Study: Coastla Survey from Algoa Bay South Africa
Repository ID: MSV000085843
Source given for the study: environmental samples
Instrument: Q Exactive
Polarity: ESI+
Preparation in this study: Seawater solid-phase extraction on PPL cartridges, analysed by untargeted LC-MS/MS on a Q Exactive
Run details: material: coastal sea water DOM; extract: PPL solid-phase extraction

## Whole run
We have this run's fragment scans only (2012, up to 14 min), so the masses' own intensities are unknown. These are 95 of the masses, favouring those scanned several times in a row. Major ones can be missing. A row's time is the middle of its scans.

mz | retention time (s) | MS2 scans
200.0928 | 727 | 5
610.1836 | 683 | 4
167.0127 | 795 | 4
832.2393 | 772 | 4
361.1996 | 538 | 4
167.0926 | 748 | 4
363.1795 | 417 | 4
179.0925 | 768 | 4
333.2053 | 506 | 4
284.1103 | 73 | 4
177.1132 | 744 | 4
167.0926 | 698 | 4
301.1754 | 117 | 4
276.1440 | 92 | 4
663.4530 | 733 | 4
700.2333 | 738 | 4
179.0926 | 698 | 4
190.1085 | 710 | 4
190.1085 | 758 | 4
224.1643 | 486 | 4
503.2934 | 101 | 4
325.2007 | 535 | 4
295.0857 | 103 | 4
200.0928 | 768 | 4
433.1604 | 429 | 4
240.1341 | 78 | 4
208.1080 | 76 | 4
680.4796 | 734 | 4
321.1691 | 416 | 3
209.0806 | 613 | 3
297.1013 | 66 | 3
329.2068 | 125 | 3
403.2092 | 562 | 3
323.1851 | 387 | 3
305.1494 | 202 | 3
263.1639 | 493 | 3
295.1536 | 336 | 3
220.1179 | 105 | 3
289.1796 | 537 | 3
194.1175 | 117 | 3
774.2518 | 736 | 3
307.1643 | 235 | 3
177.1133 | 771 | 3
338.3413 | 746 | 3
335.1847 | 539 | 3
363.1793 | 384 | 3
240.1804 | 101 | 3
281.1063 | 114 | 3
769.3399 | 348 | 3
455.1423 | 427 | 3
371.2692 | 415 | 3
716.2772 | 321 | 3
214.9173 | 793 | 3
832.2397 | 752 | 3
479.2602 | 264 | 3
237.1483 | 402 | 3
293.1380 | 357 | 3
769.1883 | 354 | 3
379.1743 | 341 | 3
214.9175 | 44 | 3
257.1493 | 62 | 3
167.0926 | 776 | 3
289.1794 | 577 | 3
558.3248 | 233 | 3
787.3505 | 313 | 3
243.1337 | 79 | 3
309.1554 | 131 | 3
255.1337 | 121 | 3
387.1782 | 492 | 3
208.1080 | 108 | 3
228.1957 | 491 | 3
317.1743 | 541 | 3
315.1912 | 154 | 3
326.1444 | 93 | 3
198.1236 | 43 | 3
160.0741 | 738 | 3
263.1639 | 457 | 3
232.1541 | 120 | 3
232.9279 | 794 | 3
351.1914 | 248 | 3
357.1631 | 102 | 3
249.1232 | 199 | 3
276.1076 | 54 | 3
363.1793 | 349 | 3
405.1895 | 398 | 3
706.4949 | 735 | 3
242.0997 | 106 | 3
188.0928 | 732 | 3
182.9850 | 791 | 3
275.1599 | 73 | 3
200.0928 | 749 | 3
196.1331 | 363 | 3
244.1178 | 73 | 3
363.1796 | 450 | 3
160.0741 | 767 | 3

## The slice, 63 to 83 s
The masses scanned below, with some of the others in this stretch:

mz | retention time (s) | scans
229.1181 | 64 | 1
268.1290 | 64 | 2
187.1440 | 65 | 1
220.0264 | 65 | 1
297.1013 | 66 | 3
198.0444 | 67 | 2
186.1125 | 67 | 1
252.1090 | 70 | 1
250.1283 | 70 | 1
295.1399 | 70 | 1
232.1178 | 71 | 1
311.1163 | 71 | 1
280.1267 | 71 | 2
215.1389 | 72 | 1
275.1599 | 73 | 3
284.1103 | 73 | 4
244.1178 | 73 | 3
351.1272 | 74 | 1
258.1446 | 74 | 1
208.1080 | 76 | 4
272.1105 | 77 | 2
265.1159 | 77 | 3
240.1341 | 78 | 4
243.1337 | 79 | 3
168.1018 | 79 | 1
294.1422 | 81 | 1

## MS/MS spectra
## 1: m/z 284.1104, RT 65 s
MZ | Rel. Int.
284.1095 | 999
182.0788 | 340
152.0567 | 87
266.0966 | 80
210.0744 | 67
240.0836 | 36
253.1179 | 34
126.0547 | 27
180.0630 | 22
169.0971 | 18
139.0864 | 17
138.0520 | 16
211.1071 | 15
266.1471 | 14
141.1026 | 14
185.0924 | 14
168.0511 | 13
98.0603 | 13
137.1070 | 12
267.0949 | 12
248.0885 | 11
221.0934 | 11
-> Tentative formulas, best first: C9H22N3O3S2+ 0.10.

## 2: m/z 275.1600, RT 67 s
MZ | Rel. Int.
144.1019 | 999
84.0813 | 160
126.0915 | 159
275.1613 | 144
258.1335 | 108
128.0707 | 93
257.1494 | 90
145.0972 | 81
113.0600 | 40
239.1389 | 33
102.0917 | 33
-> Ion C12H23N2O5+, likely [M+H]+ of C12H22N2O5; structure open. Class: Carboxylic acids and derivatives.
Assigned peaks:
  84.0813: C5H10N+
  126.0915: C7H12NO+
  128.0707: C6H10NO2+
  144.1019: C7H14NO2+
  145.0972: C6H13N2O2+
  257.1494: C12H21N2O4+
  258.1335: C12H20NO5+
  275.1613: C12H23N2O5+ precursor

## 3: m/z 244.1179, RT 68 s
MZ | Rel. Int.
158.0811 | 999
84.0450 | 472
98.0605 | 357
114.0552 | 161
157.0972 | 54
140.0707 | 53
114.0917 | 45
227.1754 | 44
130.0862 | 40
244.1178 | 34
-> Ion formula C11H18NO5+; adduct and structure open.
Assigned peaks:
  84.0450: C4H6NO+
  98.0605: C5H8NO+
  114.0552: C5H8NO2+
  114.0917: C6H12NO+
  140.0707: C7H10NO2+
  158.0811: C7H12NO3+
  244.1178: C11H18NO5+ precursor

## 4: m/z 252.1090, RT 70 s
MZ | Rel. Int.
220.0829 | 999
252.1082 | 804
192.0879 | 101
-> Ion formula C10H14N5O3+; adduct and structure open.
Assigned peaks:
  192.0879: C8H10N5O+
  220.0829: C9H10N5O2+
  252.1082: C10H14N5O3+ precursor

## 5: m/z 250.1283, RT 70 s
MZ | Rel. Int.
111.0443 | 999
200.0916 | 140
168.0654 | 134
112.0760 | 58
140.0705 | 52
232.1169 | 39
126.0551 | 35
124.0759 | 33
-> Ion C10H20NO6+, likely [M+H]+ of C10H19NO6; structure open. Class: Organooxygen compounds.
Chance of each structure for C10H19NO6 [M+H]+:
  CNC(=O)C1OC(O)C(OC)C(OC)C1OC (in silico) 0.11
  COC1OC(C)C(NC(=O)CO)C(O)C1OC 0.04
  not listed 0.85
Assigned peaks:
  111.0443: C6H7O2+
  112.0760: C6H10NO+
  140.0705: C7H10NO2+
  168.0654: C8H10NO3+
  200.0916: C9H14NO4+

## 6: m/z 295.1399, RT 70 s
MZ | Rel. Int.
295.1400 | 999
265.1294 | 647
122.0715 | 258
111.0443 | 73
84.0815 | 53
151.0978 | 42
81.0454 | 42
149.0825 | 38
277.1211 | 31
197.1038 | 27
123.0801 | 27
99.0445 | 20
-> Best ion formula, uncertain: C13H19N4O4+.
Assigned peaks:
  81.0454: C4H5N2+
  84.0815: C5H10N+
  111.0443: C6H7O2+
  122.0715: C6H8N3+
  123.0801: C8H11O+
  149.0825: C7H9N4+
  197.1038: C8H13N4O2+
  265.1294: C12H17N4O3+
  295.1400: C13H19N4O4+ precursor

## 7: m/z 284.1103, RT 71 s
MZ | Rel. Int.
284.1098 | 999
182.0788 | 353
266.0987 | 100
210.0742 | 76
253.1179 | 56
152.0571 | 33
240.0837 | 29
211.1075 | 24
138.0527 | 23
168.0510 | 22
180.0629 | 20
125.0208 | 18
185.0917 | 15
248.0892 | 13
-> Tentative formulas, best first: C11H19NNaO6+ 0.14; C9H22N3O3S2+ 0.10.

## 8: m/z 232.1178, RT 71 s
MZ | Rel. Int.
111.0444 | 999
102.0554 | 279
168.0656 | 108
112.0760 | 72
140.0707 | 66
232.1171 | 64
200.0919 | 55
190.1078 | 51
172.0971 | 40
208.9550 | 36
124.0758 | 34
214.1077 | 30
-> Elutes with scan 5, and together they fit one molecule, C10H19NO6, as [M+H]+ there and [M+H-H2O]+ here. So this ion is probably C10H18NO5+.
Assigned peaks:
  102.0554: C4H8NO2+
  111.0444: C6H7O2+
  112.0760: C6H10NO+
  140.0707: C7H10NO2+
  168.0656: C8H10NO3+
  172.0971: C8H14NO3+
  190.1078: C8H16NO4+
  200.0919: C9H14NO4+
  232.1171: C10H18NO5+ precursor

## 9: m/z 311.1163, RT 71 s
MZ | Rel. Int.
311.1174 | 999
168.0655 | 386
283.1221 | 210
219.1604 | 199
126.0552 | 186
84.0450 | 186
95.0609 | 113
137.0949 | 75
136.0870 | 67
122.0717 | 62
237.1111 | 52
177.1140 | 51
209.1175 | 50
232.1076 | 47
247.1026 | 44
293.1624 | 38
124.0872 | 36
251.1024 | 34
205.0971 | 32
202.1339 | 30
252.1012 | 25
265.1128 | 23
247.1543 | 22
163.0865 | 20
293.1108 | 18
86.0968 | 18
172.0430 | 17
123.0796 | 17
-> Losses from the precursor: CO to 283.1221. Fragments with one fitting formula: 168.0655 C8H10NO3+, 163.0865 C9H11N2O+, 136.0870 C7H10N3+, 126.0552 C6H8NO2+, 124.0872 C6H10N3+, 122.0717 C6H8N3+, 95.0609 C5H7N2+, 84.0450 C4H6NO+. Commonly read as 84.0450 (glutamate or glutamine fragment), though other structures fit. Tentative formulas, best first: C13H19N4O3S+ 0.20.

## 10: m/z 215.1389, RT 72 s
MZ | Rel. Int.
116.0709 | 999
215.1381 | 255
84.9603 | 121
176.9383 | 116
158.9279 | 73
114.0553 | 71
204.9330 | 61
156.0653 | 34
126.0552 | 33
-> Ion C10H19N2O3+, likely [M+H]+ of C10H18N2O3; structure open. Class: Carboxylic acids and derivatives.
Assigned peaks:
  114.0553: C5H8NO2+
  116.0709: C5H10NO2+
  215.1381: C10H19N2O3+ precursor

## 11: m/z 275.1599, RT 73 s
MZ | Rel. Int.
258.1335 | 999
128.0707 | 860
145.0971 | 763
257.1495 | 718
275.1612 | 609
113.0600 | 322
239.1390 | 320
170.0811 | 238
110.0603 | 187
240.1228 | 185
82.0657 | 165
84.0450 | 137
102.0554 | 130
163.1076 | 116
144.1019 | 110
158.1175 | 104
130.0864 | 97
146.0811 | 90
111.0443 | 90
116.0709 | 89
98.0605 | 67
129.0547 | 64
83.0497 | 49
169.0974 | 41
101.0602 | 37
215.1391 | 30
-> Ion C12H23N2O5+, likely [M+H]+ of C12H22N2O5; structure open.
Assigned peaks:
  82.0657: C5H8N+
  83.0497: C5H7O+
  84.0450: C4H6NO+
  98.0605: C5H8NO+
  102.0554: C4H8NO2+
  110.0603: C6H8NO+
  111.0443: C6H7O2+
  113.0600: C6H9O2+
  116.0709: C5H10NO2+
  128.0707: C6H10NO2+
  129.0547: C6H9O3+
  130.0864: C6H12NO2+
  144.1019: C7H14NO2+
  145.0971: C6H13N2O2+
  146.0811: C6H12NO3+
  158.1175: C8H16NO2+
  163.1076: C6H15N2O3+
  169.0974: C8H13N2O2+
  170.0811: C8H12NO3+
  239.1390: C12H19N2O3+
  240.1228: C12H18NO4+
  257.1495: C12H21N2O4+
  258.1335: C12H20NO5+
  275.1612: C12H23N2O5+ precursor

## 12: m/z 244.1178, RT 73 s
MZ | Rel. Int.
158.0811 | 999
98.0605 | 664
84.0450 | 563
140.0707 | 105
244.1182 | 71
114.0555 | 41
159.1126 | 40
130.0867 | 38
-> Ion formula C11H18NO5+; adduct and structure open.
Assigned peaks:
  84.0450: C4H6NO+
  98.0605: C5H8NO+
  114.0555: C5H8NO2+
  140.0707: C7H10NO2+
  158.0811: C7H12NO3+
  244.1182: C11H18NO5+ precursor

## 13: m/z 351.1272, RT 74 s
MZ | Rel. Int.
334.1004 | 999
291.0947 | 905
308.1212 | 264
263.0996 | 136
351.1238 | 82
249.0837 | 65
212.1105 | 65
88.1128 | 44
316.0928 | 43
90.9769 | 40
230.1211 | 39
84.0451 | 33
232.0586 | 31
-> Tentative formulas, best first: C17H21FN2O3P+ 0.57. Top candidate: [M+H]+ of C17H20FN2O3P. If C17H21FN2O3P+: fragments: 334.1004 C17H18FNO3P+, 88.1128 C5H14N+.

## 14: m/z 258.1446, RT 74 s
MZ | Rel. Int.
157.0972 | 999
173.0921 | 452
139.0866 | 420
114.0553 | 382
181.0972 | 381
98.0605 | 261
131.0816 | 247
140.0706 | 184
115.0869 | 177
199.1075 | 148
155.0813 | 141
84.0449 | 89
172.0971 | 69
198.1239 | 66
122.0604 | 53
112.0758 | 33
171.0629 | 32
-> Ion C11H20N3O4+, likely [M+H]+ of C11H19N3O4; structure open. Class: Carboxylic acids and derivatives.
Assigned peaks:
  84.0449: C4H6NO+
  98.0605: C5H8NO+
  114.0553: C5H8NO2+
  115.0869: C5H11N2O+
  122.0604: C7H8NO+
  131.0816: C5H11N2O2+
  139.0866: C7H11N2O+
  140.0706: C7H10NO2+
  155.0813: C7H11N2O2+
  157.0972: C7H13N2O2+
  172.0971: C8H14NO3+
  173.0921: C7H13N2O3+
  181.0972: C9H13N2O2+
  198.1239: C9H16N3O2+
  199.1075: C9H15N2O3+

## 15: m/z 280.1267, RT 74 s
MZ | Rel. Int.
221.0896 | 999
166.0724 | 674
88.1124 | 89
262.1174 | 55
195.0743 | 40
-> Elutes with scan 14, and together they fit one molecule, C11H19N3O4, as [M+H]+ there and [M+Na]+ here. That would make the ion C11H19N3NaO4+.
Assigned peaks:
  88.1124: C5H14N+
  195.0743: C7H12N2NaO3+
  221.0896: C9H14N2NaO3+
  262.1174: C11H17N3NaO3+

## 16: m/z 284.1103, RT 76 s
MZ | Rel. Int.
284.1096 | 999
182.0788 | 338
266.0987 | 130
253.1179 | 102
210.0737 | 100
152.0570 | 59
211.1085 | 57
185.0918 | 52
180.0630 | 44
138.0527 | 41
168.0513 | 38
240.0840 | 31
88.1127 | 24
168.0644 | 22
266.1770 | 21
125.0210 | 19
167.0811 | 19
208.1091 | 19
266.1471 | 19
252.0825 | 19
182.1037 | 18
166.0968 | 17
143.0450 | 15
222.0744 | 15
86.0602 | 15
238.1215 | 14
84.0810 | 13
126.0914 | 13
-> Losses from the precursor: C6H10O4 to 138.0527. Fragments with one fitting formula: 88.1127 C5H14N+.

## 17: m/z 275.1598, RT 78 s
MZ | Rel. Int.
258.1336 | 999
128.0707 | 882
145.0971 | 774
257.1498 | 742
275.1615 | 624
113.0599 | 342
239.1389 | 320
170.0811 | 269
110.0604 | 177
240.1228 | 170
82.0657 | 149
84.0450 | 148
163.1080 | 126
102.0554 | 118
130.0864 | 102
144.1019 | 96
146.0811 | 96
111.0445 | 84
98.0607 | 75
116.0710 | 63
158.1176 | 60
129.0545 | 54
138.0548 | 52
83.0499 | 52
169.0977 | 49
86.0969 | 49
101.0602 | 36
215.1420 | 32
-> Ion C12H23N2O5+, likely [M+H]+ of C12H22N2O5; structure open.
Assigned peaks:
  82.0657: C5H8N+
  83.0499: C5H7O+
  84.0450: C4H6NO+
  86.0969: C5H12N+
  98.0607: C5H8NO+
  102.0554: C4H8NO2+
  110.0604: C6H8NO+
  111.0445: C6H7O2+
  113.0599: C6H9O2+
  116.0710: C5H10NO2+
  128.0707: C6H10NO2+
  129.0545: C6H9O3+
  130.0864: C6H12NO2+
  138.0548: C7H8NO2+
  144.1019: C7H14NO2+
  145.0971: C6H13N2O2+
  146.0811: C6H12NO3+
  158.1176: C8H16NO2+
  163.1080: C6H15N2O3+
  169.0977: C8H13N2O2+
  170.0811: C8H12NO3+
  239.1389: C12H19N2O3+
  240.1228: C12H18NO4+
  257.1498: C12H21N2O4+
  258.1336: C12H20NO5+
  275.1615: C12H23N2O5+ precursor

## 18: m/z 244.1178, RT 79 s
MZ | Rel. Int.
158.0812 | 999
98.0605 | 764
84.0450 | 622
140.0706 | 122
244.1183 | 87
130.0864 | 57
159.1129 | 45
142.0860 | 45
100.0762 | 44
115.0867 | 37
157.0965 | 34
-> Ion formula C11H18NO5+; adduct and structure open.
Assigned peaks:
  84.0450: C4H6NO+
  98.0605: C5H8NO+
  100.0762: C5H10NO+
  130.0864: C6H12NO2+
  140.0706: C7H10NO2+
  142.0860: C7H12NO2+
  158.0812: C7H12NO3+
  244.1183: C11H18NO5+ precursor

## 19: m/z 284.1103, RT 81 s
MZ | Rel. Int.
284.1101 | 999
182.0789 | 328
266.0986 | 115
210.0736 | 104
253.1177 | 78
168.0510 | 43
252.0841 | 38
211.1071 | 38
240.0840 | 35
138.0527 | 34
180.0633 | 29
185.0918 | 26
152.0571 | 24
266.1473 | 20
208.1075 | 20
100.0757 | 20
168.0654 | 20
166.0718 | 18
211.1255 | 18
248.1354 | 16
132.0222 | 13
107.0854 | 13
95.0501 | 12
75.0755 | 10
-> Losses from the precursor: CH4O to 252.0841, C6H10O4 to 138.0527. Fragments with one fitting formula: 100.0757 C5H10NO+.

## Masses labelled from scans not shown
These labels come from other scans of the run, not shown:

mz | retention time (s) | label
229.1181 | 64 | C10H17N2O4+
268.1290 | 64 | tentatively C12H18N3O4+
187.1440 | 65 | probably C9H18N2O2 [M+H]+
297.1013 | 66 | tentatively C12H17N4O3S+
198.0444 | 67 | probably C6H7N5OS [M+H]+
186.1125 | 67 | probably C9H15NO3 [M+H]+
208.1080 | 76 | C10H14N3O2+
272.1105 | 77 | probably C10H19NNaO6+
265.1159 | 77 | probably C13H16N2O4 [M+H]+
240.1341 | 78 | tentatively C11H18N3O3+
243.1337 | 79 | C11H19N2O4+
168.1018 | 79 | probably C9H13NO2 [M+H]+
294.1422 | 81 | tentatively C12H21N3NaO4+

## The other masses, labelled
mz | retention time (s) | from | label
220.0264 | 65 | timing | probably [M+Na]+ of the molecule that gives 198.0444 (C6H7N5OS)
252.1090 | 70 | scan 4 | C10H14N5O3+
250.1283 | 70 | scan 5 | probably C10H19NO6 [M+H]+
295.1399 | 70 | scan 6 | tentatively C13H19N4O4+
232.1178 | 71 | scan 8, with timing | probably [M+H-H2O]+ of the molecule that gives 250.1283 (C10H19NO6)
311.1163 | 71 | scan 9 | unknown
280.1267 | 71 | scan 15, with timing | probably [M+Na]+ of the molecule that gives 258.1446 (C11H19N3O4)
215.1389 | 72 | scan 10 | probably C10H18N2O3 [M+H]+
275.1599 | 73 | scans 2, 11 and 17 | probably C12H22N2O5 [M+H]+
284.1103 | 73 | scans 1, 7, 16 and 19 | unknown
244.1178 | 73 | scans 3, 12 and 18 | C11H18NO5+
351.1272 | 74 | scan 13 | unknown
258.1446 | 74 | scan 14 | probably C11H19N3O4 [M+H]+

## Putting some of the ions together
- At 67 s, 2 masses probably come from one molecule, C6H7N5OS: 198.0444 [M+H]+ and 220.0264 [M+Na]+.
- At 70 s, 2 masses probably come from one molecule, C10H19NO6: 250.1283 [M+H]+ and 232.1178 [M+H-H2O]+.
- At 74 s, 2 masses probably come from one molecule, C11H19N3O4: 258.1446 [M+H]+ and 280.1267 [M+Na]+.